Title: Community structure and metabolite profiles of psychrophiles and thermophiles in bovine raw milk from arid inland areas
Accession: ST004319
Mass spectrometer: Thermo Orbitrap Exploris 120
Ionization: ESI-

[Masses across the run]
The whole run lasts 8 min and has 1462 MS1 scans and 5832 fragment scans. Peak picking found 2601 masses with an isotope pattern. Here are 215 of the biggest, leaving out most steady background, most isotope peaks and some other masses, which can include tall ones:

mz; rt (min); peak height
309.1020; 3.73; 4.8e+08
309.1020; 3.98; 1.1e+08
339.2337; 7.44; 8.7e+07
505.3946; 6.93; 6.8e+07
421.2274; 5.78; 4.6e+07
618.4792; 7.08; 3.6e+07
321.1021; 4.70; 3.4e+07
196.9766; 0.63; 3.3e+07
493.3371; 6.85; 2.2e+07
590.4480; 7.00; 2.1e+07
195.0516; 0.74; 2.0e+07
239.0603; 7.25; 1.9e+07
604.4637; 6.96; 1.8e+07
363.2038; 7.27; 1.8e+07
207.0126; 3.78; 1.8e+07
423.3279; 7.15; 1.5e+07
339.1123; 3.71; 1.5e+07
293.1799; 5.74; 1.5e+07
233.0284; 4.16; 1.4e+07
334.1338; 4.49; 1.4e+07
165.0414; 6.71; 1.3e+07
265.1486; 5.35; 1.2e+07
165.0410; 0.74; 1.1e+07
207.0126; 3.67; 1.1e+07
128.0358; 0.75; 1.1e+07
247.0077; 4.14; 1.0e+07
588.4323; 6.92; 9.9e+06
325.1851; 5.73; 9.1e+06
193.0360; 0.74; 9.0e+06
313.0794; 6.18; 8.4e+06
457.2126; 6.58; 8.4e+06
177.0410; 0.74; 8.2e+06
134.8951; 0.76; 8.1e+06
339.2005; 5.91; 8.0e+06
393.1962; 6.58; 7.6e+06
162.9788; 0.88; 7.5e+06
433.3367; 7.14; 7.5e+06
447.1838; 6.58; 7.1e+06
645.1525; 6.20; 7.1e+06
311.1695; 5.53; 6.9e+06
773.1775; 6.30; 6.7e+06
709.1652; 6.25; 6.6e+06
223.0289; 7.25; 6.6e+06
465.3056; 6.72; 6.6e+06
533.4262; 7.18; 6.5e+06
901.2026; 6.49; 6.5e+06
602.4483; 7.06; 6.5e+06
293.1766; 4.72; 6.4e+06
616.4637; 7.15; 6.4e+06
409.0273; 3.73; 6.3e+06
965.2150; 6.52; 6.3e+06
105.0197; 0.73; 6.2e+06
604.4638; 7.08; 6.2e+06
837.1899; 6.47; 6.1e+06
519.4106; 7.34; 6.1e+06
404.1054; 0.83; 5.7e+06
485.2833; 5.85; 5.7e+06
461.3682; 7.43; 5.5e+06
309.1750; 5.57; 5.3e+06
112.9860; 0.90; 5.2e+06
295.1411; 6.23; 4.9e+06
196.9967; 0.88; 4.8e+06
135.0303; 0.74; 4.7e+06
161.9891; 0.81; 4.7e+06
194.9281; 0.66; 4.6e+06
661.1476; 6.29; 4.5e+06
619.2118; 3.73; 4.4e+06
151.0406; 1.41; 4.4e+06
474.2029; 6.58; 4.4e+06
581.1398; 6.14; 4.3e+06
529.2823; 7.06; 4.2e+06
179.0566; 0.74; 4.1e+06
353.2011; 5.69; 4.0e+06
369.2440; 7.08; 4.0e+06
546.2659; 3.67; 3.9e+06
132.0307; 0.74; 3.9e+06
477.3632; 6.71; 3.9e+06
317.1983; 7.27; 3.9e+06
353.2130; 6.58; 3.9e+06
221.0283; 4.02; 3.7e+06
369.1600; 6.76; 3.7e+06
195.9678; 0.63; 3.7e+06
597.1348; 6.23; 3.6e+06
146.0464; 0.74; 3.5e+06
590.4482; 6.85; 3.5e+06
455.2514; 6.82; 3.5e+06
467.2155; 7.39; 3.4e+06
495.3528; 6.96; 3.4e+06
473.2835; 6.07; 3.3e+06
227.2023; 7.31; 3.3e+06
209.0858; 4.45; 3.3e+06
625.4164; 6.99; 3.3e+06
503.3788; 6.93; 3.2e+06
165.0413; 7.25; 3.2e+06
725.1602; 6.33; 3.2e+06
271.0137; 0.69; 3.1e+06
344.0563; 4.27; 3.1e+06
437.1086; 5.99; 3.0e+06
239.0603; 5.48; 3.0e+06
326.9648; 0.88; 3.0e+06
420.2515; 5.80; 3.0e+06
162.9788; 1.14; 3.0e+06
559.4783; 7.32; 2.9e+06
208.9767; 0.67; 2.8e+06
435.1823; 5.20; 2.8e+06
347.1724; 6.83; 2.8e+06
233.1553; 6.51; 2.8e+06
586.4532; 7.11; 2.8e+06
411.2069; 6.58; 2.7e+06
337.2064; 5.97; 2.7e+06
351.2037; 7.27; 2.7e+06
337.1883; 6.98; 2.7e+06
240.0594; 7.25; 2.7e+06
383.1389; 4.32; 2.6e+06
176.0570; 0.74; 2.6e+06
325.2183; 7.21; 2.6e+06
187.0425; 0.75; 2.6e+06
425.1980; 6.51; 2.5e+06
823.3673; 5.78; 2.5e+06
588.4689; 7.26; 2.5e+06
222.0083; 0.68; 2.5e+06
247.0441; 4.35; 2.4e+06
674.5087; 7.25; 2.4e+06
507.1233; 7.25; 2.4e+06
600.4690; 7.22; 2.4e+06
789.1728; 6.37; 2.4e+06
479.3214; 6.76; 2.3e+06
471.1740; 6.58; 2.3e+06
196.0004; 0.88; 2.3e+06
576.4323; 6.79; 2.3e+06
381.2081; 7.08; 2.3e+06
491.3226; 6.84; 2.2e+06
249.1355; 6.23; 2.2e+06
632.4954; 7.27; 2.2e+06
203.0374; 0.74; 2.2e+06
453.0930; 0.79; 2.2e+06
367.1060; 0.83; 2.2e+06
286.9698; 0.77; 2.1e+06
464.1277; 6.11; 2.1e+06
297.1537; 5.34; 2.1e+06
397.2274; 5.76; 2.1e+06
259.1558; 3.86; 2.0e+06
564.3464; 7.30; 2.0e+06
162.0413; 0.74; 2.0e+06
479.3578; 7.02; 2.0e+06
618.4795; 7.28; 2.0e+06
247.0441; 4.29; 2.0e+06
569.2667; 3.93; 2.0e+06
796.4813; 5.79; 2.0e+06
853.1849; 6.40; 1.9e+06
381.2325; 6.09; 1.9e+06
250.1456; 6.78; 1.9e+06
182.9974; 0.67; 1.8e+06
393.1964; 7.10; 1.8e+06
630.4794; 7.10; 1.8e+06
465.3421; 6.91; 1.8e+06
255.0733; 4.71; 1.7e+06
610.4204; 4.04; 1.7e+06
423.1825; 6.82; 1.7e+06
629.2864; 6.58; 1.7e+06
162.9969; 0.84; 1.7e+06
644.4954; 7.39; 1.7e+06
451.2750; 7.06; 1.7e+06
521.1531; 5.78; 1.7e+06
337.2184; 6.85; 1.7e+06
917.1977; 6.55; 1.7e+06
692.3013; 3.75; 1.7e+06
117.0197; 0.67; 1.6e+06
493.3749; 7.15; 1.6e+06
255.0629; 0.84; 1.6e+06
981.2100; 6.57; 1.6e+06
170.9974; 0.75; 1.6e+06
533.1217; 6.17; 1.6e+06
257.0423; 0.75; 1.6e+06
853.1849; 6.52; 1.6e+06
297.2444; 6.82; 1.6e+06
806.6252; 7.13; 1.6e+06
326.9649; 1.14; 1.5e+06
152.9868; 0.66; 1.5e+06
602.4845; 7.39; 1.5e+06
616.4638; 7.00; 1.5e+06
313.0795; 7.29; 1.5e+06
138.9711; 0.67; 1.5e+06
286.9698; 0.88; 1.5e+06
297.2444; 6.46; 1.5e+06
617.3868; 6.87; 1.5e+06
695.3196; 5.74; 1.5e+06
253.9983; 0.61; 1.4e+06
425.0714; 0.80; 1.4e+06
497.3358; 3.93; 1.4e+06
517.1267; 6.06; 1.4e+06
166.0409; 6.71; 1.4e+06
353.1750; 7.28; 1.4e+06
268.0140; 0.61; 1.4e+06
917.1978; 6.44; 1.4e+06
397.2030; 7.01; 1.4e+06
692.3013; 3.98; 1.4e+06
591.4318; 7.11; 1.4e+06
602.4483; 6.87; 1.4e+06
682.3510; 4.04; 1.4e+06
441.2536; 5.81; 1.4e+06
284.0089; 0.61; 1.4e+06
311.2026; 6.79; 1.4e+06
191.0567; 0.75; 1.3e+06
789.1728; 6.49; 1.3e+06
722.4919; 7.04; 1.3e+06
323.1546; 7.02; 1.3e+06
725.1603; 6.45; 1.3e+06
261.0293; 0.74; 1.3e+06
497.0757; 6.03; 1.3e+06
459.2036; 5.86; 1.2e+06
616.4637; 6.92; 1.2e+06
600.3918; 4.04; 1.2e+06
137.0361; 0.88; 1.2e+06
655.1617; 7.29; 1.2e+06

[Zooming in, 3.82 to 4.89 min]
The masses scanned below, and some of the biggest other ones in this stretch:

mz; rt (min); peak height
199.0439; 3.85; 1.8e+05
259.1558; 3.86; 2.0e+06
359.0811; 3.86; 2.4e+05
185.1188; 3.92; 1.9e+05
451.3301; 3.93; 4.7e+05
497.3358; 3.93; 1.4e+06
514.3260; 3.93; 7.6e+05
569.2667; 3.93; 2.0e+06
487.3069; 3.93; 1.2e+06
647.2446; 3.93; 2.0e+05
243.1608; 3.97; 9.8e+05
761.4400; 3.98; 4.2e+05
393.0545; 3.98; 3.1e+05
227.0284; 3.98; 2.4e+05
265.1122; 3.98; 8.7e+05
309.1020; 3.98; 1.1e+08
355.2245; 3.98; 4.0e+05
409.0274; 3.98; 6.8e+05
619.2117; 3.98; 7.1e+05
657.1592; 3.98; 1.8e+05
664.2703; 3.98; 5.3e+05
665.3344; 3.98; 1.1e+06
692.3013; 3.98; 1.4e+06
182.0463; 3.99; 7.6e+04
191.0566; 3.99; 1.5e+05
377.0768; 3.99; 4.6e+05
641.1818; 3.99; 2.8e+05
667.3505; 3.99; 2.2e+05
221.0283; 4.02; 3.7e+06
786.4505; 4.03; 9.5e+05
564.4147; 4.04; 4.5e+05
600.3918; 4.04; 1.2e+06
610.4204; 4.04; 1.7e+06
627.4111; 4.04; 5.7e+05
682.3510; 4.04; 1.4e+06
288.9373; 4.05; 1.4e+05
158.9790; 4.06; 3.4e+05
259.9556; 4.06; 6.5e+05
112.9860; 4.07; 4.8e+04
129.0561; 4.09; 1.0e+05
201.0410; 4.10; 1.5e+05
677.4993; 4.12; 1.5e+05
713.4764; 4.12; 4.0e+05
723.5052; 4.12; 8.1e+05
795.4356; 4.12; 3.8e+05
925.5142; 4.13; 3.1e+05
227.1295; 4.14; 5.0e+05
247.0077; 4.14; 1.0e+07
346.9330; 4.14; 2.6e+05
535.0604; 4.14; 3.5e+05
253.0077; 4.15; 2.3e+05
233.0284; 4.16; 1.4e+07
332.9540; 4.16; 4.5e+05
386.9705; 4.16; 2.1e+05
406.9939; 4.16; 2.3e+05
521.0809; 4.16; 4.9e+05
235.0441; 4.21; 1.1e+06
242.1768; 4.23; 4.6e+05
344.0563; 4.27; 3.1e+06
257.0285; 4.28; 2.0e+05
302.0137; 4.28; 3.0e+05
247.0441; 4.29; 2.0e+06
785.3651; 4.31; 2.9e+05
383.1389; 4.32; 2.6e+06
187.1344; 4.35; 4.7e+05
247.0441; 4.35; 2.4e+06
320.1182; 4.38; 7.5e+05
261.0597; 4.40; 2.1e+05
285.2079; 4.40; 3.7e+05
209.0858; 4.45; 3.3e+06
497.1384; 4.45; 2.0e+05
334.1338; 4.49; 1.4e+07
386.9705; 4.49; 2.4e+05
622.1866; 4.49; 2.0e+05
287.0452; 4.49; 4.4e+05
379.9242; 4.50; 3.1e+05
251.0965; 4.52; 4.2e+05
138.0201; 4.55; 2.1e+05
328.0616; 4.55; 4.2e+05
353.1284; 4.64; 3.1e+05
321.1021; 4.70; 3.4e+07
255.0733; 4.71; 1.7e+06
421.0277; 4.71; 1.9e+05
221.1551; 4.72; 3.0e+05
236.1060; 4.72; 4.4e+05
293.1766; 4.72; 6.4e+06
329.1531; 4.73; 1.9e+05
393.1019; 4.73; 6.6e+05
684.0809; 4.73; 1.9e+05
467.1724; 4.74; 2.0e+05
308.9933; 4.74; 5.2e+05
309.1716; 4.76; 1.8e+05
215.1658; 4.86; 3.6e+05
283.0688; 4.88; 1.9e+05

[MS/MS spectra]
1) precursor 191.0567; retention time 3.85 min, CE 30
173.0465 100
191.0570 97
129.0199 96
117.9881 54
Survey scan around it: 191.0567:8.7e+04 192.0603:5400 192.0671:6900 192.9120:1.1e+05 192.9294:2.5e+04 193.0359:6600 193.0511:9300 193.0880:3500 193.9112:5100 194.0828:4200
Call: Composition C7H11O6-; not identified further. Estimated probability 1.00.
Annotated peaks:
- 129.0199 C5H5O4- (C2H6O2 lost)
- 173.0465 C7H9O5- (H2O lost)
- 191.0570 C7H11O6- (precursor)

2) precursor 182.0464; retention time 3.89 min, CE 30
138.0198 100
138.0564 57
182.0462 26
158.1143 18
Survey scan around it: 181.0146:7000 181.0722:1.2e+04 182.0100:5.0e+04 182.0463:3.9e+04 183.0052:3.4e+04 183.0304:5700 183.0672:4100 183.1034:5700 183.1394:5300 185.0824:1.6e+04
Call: Likely formula C8H9NO4 ([M-H]-, ion C8H8NO4-). Estimated probability 0.92.
Annotated peaks:
- 138.0198 C6H4NO3- (C2H4O lost)
- 138.0564 C7H8NO2- (CO2 lost)
- 182.0462 C8H8NO4- (precursor)

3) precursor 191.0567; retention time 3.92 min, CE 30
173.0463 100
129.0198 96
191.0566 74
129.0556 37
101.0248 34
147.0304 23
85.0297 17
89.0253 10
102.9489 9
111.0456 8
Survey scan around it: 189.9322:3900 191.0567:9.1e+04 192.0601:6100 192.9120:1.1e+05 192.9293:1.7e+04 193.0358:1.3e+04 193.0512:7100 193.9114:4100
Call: Composition C7H11O6-; not identified further. Estimated probability 1.00.
Annotated peaks:
- 85.0297 C4H5O2-
- 89.0253 C3H5O3-
- 101.0248 C4H5O3- (C3H6O3 lost)
- 111.0456 C6H7O2- (CH4O4 lost)
- 129.0198 C5H5O4- (C2H6O2 lost)
- 129.0556 C6H9O3- (CH2O3 lost)
- 147.0304 C5H7O5- (C2H4O lost)
- 173.0463 C7H9O5- (H2O lost)
- 191.0566 C7H11O6- (precursor)

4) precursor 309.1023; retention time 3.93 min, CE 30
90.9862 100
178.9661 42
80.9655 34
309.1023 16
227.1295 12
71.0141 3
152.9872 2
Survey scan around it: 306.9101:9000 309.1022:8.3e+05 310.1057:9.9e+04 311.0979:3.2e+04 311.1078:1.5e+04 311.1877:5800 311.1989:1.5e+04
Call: Composition C12H21O7S-; not identified further. Estimated probability 1.00. Class: Fatty Acyls.
Annotated peaks:
- 80.9655 HO3S-
- 90.9862 C2H3O2S-
- 178.9661 C4H3O6S-
- 227.1295 C12H19O4- (H2O3S lost)
- 309.1023 C12H21O7S- (precursor)

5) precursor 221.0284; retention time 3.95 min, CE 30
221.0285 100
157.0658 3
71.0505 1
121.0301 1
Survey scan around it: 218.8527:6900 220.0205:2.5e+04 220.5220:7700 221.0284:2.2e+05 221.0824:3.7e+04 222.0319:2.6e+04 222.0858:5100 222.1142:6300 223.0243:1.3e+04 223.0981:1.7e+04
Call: Likely formula C11H10O3S ([M-H]-, ion C11H9O3S-). Estimated probability 0.90.
Annotated peaks:
- 121.0301 C7H5O2- (C4H4OS lost)
- 157.0658 C11H9O- (O2S lost)
- 221.0285 C11H9O3S- (precursor)
Possible structures for C11H10O3S [M-H]- (probability):
- 28% 2-methylnaphthalene-1-sulfonic acid, Cc1ccc2ccccc2c1S(=O)(=O)O
- 72% something else

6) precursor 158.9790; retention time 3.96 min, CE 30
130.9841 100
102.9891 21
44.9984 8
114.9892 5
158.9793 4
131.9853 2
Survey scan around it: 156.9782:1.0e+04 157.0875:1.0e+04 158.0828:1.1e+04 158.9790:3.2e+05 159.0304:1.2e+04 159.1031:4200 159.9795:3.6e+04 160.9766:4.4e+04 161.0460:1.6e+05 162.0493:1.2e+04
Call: Probably not a sample metabolite as such: magnesium adduct ion, MgC3H3O6-. Estimated probability 0.86.

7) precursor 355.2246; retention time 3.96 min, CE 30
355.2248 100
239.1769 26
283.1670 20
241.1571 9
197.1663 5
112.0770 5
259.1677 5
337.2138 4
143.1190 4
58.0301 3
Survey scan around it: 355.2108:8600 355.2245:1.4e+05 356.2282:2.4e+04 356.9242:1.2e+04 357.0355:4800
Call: Likely formula C18H32N2O5 ([M-H]-, ion C18H31N2O5-). Estimated probability 0.97. Class: Carboxylic acids and derivatives.
Annotated peaks:
- 58.0301 C2H4NO-
- 112.0770 C6H10NO-
- 143.1190 C7H15N2O-
- 197.1663 C11H21N2O-
- 239.1769 C13H23N2O2-
- 241.1571 C12H21N2O3-
- 259.1677 C12H23N2O4- (C6H8O lost)
- 283.1670 C14H23N2O4- (C4H8O lost)
- 337.2138 C18H29N2O4- (H2O lost)
- 355.2248 C18H31N2O5- (precursor)

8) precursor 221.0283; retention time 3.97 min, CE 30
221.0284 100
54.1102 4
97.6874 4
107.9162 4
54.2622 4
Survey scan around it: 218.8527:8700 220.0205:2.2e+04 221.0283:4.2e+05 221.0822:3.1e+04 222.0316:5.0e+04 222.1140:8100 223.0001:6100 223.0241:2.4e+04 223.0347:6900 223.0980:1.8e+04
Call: Ion formula probably C11H9O3S-. This scan alone may not settle the call.

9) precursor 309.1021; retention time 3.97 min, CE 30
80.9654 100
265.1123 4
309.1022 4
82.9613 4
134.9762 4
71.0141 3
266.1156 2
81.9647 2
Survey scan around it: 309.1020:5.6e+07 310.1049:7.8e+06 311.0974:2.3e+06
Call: Composition C12H21O7S-; not identified further. Estimated probability 1.00. Class: Fatty Acyls.
Annotated peaks:
- 80.9654 HO3S-
- 265.1123 C11H21O5S- (CO2 lost)
- 309.1022 C12H21O7S- (precursor)

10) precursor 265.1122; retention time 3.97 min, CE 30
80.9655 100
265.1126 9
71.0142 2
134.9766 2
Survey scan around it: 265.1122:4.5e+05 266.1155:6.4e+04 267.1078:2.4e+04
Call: Likely formula C11H22O5S ([M-H]-, ion C11H21O5S-). Estimated probability 0.79.
Annotated peaks:
- 80.9655 HO3S-
- 265.1126 C11H21O5S- (precursor)

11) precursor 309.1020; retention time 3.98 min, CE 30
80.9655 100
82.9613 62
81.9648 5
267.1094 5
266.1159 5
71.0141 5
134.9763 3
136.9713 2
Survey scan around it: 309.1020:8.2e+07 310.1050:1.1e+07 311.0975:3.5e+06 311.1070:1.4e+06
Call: Likely formula C12H22O7S ([M-H]-, ion C12H21O7S-). Estimated probability 0.97. Class: Fatty Acyls.
Annotated peaks:
- 71.0141 C3H3O2-
- 80.9655 HO3S-

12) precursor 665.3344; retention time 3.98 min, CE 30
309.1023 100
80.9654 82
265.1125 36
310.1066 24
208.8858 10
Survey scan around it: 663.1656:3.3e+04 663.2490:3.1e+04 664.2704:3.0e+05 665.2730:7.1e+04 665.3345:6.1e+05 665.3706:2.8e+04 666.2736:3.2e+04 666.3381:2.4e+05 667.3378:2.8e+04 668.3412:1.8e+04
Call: Candidate ion formulas, none certain: C30H53N2O12S-, score 0.11; C28H58O13PS-, score 0.10.

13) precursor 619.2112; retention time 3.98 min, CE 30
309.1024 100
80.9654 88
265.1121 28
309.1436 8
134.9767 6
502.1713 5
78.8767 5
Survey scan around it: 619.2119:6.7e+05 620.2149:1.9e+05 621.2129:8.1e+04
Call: Elutes with scan 11, and the two masses fit one molecule, C12H22O7S, as [M-H]- there and [2M-H]- here. So this ion is probably C24H43O14S2-.
Annotated peaks:
- 80.9654 HO3S-
- 134.9767 C3H3O4S-
- 265.1121 C11H21O5S-
- 309.1024 C12H21O7S-

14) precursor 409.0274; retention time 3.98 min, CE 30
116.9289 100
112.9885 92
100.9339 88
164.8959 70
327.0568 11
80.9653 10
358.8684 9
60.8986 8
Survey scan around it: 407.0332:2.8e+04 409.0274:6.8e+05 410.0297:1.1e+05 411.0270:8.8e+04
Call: Reads as inorganic or metal-containing ion. Estimated probability 0.80.

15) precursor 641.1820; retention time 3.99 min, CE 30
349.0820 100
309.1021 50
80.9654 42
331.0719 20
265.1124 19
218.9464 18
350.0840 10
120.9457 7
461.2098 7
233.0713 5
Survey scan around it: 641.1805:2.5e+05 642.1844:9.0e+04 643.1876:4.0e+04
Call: Candidate ion formulas, none certain: C31H33N2O11S-, score 0.30.

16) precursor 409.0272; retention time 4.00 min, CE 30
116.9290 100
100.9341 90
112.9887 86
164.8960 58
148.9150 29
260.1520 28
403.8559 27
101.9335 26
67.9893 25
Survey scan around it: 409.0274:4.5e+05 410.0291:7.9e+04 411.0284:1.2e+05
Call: Reads as inorganic or metal-containing ion. Estimated probability 0.80.

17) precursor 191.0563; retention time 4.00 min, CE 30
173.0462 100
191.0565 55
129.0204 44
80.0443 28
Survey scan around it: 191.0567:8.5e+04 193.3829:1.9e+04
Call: Composition C7H11O6-; not identified further. Estimated probability 1.00.
Annotated peaks:
- 129.0204 C5H5O4- (C2H6O2 lost)
- 173.0462 C7H9O5- (H2O lost)
- 191.0565 C7H11O6- (precursor)

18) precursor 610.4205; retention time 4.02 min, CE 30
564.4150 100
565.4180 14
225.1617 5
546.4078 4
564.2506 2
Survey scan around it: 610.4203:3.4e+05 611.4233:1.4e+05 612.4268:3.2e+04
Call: Ion formula probably C31H56N5O7-. Estimated probability 0.80.
Annotated peaks:
- 225.1617 C12H21N2O2-
- 564.4150 C30H54N5O5- (CH2O2 lost)

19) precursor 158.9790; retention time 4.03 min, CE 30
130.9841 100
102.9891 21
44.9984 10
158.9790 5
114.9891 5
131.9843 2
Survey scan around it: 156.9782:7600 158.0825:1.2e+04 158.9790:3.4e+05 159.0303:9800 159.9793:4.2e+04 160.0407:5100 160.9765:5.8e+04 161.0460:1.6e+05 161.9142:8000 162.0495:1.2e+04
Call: Probably not a sample metabolite as such: magnesium adduct ion, MgC3H3O6-. Estimated probability 0.86.

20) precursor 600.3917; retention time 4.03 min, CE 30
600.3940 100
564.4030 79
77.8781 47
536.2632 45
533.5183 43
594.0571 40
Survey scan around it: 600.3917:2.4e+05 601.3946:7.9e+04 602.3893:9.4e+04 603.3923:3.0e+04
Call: Comes out with scan 18, and together they fit one molecule, C30H55N5O5, as [M+HCOO]- there and [M+Cl]- here. That would make the ion C30H55ClN5O5-.

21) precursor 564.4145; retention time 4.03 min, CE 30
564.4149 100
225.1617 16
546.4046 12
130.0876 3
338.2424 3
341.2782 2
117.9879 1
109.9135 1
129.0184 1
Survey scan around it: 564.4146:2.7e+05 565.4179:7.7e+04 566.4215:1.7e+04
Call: Appears at about the same time as scan 18, and together they fit one molecule, C30H55N5O5, as [M+HCOO]- there and [M-H]- here. That would make the ion C30H54N5O5-.
Annotated peaks:
- 130.0876 C6H12NO2-
- 225.1617 C12H21N2O2-
- 338.2424 C13H32N5O5-
- 546.4046 C30H52N5O4- (H2O lost)
- 564.4149 C30H54N5O5- (precursor)
Possible structures for C30H55N5O5 [M-H]- (probability):
- 26% Cyclo-(L-Ile-Leu-Leu-Leu-Leu), CCC(C)C1NC(=O)C(CC(C)C)NC(=O)C(CC(C)C)NC(=O)C(CC(C)C)NC(=O)C(CC(C)C)NC1=O
- 12% Viscumamide, CCC(C)C1NC(=O)C(CC(C)C)NC(=O)C(C(C)CC)NC(=O)C(CC(C)C)NC(=O)C(CC(C)C)NC1=O
- 9% Clavatustide C, CCC(C)C1NC(=O)C(CC(C)C)NC(=O)C(CC(C)C)NC(=O)C(CC(C)C)NC(=O)C(C(C)CC)NC1=O
- 7% CC(C)CC1NC(=O)C(CC(C)C)NC(=O)C(CC(C)C)NC(=O)C(CC(C)C)NC(=O)C(CC(C)C)NC1=O
- 46% something else

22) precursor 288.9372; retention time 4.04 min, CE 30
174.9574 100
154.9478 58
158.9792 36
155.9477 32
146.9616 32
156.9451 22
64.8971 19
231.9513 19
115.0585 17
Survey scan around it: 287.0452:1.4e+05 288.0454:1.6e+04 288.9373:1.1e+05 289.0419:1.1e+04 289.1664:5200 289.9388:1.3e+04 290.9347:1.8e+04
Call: Reads as inorganic or metal-containing ion. Estimated probability 0.80.

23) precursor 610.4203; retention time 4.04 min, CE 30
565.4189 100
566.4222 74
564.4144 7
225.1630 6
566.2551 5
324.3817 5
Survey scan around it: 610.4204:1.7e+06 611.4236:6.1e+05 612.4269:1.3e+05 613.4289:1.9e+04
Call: Comes out with scan 21, and the two masses fit one molecule, C30H55N5O5, as [M-H]- there and [M+HCOO]- here. That would make the ion C31H56N5O7-.

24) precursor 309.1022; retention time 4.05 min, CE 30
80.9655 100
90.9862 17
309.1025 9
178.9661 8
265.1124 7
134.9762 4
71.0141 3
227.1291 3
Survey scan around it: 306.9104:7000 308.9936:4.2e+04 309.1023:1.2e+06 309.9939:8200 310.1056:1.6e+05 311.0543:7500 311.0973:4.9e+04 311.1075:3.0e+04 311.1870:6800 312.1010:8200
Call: Composition C12H21O7S-; not identified further. Estimated probability 1.00. Class: Fatty Acyls.
Annotated peaks:
- 80.9655 HO3S-
- 90.9862 C2H3O2S-
- 178.9661 C4H3O6S-
- 265.1124 C11H21O5S- (CO2 lost)
- 309.1025 C12H21O7S- (precursor)

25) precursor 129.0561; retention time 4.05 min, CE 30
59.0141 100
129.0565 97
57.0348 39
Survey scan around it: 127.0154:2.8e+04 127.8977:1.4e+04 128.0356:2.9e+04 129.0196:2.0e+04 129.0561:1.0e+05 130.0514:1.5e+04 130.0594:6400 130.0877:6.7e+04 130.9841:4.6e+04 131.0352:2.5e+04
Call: Composition C6H9O3-; not identified further. Estimated probability 0.98.
Annotated peaks:
- 57.0348 C3H5O- (C3H4O2 lost)
- 59.0141 C2H3O2- (C4H6O lost)
- 129.0565 C6H9O3- (precursor)

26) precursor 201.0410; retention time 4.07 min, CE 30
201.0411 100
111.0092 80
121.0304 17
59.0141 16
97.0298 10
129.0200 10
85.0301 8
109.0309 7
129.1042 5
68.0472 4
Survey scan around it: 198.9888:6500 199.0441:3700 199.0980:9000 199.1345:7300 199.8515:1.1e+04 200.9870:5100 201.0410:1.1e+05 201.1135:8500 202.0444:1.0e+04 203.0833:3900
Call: Composition C8H9O6-; not identified further. Estimated probability 1.00.
Annotated peaks:
- 59.0141 C2H3O2-
- 85.0301 C4H5O2-
- 97.0298 C5H5O2-
- 109.0309 C6H5O2- (C2H4O4 lost)
- 111.0092 C5H3O3- (C3H6O3 lost)
- 121.0304 C7H5O2- (CH4O4 lost)
- 129.0200 C5H5O4- (C3H4O2 lost)
- 201.0411 C8H9O6- (precursor)

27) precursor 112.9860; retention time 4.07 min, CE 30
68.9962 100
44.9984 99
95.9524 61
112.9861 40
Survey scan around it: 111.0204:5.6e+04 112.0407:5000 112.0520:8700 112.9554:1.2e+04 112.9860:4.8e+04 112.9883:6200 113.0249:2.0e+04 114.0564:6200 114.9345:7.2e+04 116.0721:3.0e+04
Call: Tentatively Trifluoroacetic acid, O=C(O)C(F)(F)F (C2HF3O2, [M-H]-). Some main peaks are unassigned, so the spectrum may be mixed.

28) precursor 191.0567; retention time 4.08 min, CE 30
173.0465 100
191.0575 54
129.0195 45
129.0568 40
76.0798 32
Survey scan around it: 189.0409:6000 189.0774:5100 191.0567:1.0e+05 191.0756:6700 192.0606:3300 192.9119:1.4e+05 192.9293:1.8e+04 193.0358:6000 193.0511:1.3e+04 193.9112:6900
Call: Composition C7H11O6-; not identified further. Estimated probability 1.00.
Annotated peaks:
- 129.0195 C5H5O4- (C2H6O2 lost)
- 129.0568 C6H9O3- (CH2O3 lost)
- 173.0465 C7H9O5- (H2O lost)
- 191.0575 C7H11O6- (precursor)

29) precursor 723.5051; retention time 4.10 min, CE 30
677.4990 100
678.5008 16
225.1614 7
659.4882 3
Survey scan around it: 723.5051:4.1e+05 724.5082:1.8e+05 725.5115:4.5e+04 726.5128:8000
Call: Ion formula probably C37H67N6O8-. Another ion of the same compound would help confirm this. Estimated probability 0.72.
Annotated peaks:
- 225.1614 C12H21N2O2-
- 677.4990 C36H65N6O6- (CH2O2 lost)

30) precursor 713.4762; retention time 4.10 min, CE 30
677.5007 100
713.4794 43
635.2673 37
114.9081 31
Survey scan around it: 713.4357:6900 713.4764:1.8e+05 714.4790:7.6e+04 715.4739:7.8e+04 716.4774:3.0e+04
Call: Appears at about the same time as scan 29, and together they fit one molecule, C36H66N6O6, as [M+HCOO]- there and [M+Cl]- here. That would make the ion C36H66ClN6O6-.
Annotated peaks:
- 677.5007 C36H65N6O6- (HCl lost)
- 713.4794 C36H66ClN6O6- (precursor)

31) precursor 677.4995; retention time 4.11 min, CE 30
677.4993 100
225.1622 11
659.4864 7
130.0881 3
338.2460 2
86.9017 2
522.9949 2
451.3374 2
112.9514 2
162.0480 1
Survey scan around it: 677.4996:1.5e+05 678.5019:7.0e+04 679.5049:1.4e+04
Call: Appears at about the same time as scan 29, and the two masses fit one molecule, C36H66N6O6, as [M+HCOO]- there and [M-H]- here. So this ion is probably C36H65N6O6-.
Annotated peaks:
- 130.0881 C6H12NO2-
- 225.1622 C12H21N2O2-
- 338.2460 C18H32N3O3-
- 659.4864 C36H63N6O5- (H2O lost)
- 677.4993 C36H65N6O6- (precursor)

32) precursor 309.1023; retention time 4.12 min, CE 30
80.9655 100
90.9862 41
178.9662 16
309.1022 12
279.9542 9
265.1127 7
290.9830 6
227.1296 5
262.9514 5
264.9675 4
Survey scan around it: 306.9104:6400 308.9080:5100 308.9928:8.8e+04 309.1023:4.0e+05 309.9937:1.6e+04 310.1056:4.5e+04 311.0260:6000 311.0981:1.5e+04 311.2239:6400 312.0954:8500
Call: Likely formula C12H22O7S ([M-H]-, ion C12H21O7S-). Estimated probability 0.95. Class: Fatty Acyls.
Annotated peaks:
- 80.9655 HO3S-
- 90.9862 C2H3O2S-
- 178.9662 C4H3O6S-
- 227.1296 C12H19O4- (H2O3S lost)
- 265.1127 C11H21O5S- (CO2 lost)
- 309.1022 C12H21O7S- (precursor)
Possible structures for C12H22O7S [M-H]- (probability):
- 16% 4-(2-ethylhexoxy)-4-oxo-2-sulfobutanoic acid, CCCCC(CC)COC(=O)CC(C(=O)O)S(=O)(=O)O
- 12% 4-(2-ethylhexoxy)-4-oxo-3-sulfobutanoic acid, CCCCC(CC)COC(=O)C(CC(=O)O)S(=O)(=O)O
- 8% 4-octoxy-4-oxo-3-sulfobutanoic acid, CCCCCCCCOC(=O)C(CC(=O)O)S(=O)(=O)O
- 5% 4-octan-2-yloxy-4-oxo-3-sulfobutanoic acid, CCCCCCC(C)OC(=O)C(CC(=O)O)S(=O)(=O)O
- 59% something else

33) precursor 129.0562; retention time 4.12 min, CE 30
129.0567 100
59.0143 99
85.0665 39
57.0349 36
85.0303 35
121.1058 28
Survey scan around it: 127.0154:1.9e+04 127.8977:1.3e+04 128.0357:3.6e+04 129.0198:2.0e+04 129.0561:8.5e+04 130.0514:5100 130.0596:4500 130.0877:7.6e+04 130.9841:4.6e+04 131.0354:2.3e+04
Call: Composition C6H9O3-; not identified further. Estimated probability 1.00.
Annotated peaks:
- 57.0349 C3H5O- (C3H4O2 lost)
- 59.0143 C2H3O2- (C4H6O lost)
- 85.0303 C4H5O2- (C2H4O lost)
- 85.0665 C5H9O- (CO2 lost)
- 129.0567 C6H9O3- (precursor)

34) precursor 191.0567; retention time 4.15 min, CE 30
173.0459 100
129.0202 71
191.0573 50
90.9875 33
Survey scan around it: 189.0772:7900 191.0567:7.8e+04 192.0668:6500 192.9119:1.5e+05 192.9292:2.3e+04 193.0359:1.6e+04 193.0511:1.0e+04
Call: Composition C7H11O6-; not identified further. Estimated probability 1.00.
Annotated peaks:
- 129.0202 C5H5O4- (C2H6O2 lost)
- 173.0459 C7H9O5- (H2O lost)
- 191.0573 C7H11O6- (precursor)

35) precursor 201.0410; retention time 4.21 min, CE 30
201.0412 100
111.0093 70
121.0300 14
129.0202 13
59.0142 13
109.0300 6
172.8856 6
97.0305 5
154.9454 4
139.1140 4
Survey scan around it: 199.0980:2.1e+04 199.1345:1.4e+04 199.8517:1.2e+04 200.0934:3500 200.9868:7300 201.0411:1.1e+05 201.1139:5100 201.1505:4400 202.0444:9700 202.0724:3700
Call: Composition C8H9O6-; not identified further. Estimated probability 1.00.
Annotated peaks:
- 59.0142 C2H3O2-
- 97.0305 C5H5O2-
- 109.0300 C6H5O2- (C2H4O4 lost)
- 111.0093 C5H3O3- (C3H6O3 lost)
- 121.0300 C7H5O2- (CH4O4 lost)
- 129.0202 C5H5O4- (C3H4O2 lost)
- 201.0412 C8H9O6- (precursor)

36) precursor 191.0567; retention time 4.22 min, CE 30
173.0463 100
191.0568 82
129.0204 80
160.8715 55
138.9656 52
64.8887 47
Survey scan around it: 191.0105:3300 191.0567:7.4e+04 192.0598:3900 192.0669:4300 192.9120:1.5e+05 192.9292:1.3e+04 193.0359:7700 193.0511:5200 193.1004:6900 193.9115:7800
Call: Composition C7H11O6-; not identified further. Estimated probability 1.00.
Annotated peaks:
- 129.0204 C5H5O4- (C2H6O2 lost)
- 173.0463 C7H9O5- (H2O lost)
- 191.0568 C7H11O6- (precursor)

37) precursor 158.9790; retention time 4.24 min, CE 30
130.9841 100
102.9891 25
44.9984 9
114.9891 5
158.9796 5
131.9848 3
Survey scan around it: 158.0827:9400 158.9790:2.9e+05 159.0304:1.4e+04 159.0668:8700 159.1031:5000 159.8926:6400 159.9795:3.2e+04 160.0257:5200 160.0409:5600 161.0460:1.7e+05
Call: Probably not a sample metabolite as such: magnesium adduct ion, MgC3H3O6-. Estimated probability 0.86.

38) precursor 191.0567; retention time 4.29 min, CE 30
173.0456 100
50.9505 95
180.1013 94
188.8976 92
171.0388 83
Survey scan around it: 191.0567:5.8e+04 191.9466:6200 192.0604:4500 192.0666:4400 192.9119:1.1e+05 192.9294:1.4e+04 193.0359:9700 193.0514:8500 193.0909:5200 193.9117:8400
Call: Composition C7H11O6-; not identified further. Some main peaks are unassigned, so the spectrum may be mixed.

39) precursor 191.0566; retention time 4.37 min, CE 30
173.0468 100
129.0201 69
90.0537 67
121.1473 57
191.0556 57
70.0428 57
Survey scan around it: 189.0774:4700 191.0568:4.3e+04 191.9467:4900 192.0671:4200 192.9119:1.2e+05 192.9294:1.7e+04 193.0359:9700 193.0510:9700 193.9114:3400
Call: Composition C7H11O6-; not identified further. Estimated probability 1.00.
Annotated peaks:
- 129.0201 C5H5O4- (C2H6O2 lost)
- 173.0468 C7H9O5- (H2O lost)
- 191.0556 C7H11O6- (precursor)

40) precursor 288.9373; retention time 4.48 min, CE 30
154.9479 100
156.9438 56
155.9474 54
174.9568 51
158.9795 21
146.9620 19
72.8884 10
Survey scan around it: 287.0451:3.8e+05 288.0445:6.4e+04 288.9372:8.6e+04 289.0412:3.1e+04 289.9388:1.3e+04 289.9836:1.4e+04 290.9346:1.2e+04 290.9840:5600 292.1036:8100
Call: Reads as inorganic or metal-containing ion. Estimated probability 0.80.

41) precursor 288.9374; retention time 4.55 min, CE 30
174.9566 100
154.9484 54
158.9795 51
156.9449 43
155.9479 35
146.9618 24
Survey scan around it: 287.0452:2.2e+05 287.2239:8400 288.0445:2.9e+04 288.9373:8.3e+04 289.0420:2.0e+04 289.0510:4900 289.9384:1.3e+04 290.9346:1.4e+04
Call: Reads as inorganic or metal-containing ion. Estimated probability 0.80.

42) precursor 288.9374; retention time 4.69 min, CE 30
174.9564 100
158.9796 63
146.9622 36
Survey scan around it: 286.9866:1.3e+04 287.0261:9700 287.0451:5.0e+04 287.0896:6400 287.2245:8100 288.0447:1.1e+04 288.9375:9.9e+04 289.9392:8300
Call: Reads as inorganic or metal-containing ion. Estimated probability 0.80.

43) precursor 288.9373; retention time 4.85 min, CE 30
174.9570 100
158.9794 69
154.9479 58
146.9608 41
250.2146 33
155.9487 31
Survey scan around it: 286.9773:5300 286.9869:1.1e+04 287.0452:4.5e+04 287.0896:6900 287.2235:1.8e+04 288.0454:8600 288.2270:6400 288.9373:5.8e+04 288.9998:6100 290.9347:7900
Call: Reads as inorganic or metal-containing ion. Estimated probability 0.80.

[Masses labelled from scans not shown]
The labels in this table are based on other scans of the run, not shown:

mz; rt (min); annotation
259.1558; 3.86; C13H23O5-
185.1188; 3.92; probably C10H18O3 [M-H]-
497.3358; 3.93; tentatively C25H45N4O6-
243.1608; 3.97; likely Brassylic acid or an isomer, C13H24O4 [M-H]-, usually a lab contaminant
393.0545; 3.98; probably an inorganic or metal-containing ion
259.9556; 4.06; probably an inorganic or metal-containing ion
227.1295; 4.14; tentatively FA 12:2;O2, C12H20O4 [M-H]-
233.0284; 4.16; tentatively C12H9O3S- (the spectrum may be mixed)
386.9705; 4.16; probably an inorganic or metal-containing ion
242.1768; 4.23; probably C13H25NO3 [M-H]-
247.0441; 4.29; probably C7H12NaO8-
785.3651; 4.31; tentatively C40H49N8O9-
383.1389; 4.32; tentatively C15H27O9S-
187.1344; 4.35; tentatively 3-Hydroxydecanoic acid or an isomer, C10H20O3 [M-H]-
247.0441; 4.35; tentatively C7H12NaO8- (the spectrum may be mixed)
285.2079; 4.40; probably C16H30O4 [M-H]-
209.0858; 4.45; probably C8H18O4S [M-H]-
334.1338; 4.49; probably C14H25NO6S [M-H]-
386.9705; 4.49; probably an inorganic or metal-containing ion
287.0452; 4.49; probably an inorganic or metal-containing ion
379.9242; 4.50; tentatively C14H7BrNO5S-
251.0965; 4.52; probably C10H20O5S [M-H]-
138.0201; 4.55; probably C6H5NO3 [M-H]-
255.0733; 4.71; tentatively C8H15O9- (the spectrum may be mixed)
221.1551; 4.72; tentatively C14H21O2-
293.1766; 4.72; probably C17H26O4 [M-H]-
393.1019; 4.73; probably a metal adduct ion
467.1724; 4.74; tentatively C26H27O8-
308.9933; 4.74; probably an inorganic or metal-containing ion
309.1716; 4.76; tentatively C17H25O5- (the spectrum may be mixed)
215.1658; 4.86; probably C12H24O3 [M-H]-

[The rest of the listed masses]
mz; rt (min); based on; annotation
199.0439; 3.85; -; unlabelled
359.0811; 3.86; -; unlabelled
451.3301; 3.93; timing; probably [M-H]- of the molecule that gives 497.3358 (tentatively C24H44N4O4)
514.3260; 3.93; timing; probably [M+NO3]- of the molecule that gives 497.3358 (tentatively C24H44N4O4)
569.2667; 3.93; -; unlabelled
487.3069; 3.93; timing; probably [M+Cl]- of the molecule that gives 497.3358 (tentatively C24H44N4O4)
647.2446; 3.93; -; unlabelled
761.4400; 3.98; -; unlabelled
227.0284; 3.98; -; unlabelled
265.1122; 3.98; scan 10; probably C11H22O5S [M-H]-
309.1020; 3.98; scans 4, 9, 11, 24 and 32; probably C12H22O7S [M-H]-
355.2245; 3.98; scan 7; probably C18H32N2O5 [M-H]-
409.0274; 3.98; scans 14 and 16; probably an inorganic or metal-containing ion
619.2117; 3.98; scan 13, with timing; probably [2M-H]- of the molecule that gives 309.1020 (C12H22O7S)
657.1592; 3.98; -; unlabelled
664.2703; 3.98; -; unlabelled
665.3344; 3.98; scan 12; unlabelled
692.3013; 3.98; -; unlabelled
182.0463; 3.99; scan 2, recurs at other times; probably C8H9NO4 [M-H]- (perhaps background, or a peak's tail)
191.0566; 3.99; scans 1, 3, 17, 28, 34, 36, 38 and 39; C7H11O6-
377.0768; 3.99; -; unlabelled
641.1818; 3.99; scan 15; unlabelled
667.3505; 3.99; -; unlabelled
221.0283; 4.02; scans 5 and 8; probably C11H10O3S [M-H]-
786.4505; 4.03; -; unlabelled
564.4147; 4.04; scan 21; probably C30H55N5O5 [M-H]-
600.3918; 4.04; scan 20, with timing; probably [M+Cl]- of the molecule that gives 564.4147 (C30H55N5O5)
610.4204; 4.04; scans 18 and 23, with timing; probably [M+HCOO]- of the molecule that gives 564.4147 (C30H55N5O5)
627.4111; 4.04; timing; probably [M+NO3]- of the molecule that gives 564.4147 (C30H55N5O5)
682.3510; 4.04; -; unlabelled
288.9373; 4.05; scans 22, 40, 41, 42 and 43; probably an inorganic or metal-containing ion
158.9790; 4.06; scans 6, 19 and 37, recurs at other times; probably a magnesium adduct ion (perhaps background, or a peak's tail)
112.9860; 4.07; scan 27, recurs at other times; tentatively Trifluoroacetic acid, C2HF3O2 [M-H]- (the spectrum may be mixed), usually a lab contaminant (perhaps background, or a peak's tail)
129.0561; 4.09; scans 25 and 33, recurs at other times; C6H9O3- (perhaps background, or a peak's tail)
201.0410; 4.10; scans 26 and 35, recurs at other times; C8H9O6- (perhaps background, or a peak's tail)
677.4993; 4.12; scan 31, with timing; probably [M-H]- of the molecule that gives 723.5052 (tentatively C36H66N6O6)
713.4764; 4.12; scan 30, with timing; probably [M+Cl]- of the molecule that gives 723.5052 (tentatively C36H66N6O6)
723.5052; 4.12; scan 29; tentatively C37H67N6O8-, which with 677.4993 and 713.4764 fits [M+HCOO]- of C36H66N6O6
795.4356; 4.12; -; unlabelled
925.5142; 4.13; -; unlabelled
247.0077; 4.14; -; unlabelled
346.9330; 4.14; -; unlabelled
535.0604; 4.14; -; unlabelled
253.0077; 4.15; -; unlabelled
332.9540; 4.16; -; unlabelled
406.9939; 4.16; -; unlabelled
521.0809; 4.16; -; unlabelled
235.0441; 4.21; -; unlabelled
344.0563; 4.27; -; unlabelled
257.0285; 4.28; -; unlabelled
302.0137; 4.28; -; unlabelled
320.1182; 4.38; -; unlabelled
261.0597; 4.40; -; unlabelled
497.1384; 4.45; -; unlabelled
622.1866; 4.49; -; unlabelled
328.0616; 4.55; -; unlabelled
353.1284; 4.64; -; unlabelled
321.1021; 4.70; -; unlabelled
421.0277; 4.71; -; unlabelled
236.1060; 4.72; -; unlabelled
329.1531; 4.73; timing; probably [M+Cl]- of the molecule that gives 293.1766 (C17H26O4)
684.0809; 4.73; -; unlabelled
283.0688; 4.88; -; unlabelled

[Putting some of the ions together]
- At 3.93 min, 4 masses probably come from one molecule, C24H44N4O4: 497.3358 [M+HCOO]-, 451.3301 [M-H]-, 487.3069 [M+Cl]- and 514.3260 [M+NO3]-.
- At 3.98 min, 2 masses probably come from one molecule, C12H22O7S: 309.1020 [M-H]- and 619.2117 [2M-H]-.
- At 4.04 min, 4 masses probably come from one molecule, C30H55N5O5: 564.4147 [M-H]-, 610.4204 [M+HCOO]-, 600.3918 [M+Cl]- and 627.4111 [M+NO3]-.
- At 4.12 min, 3 masses probably come from one molecule, C36H66N6O6: 723.5052 [M+HCOO]-, 677.4993 [M-H]- and 713.4764 [M+Cl]-.
- At 4.72 min, 2 masses probably come from one molecule, C17H26O4: 293.1766 [M-H]- and 329.1531 [M+Cl]-.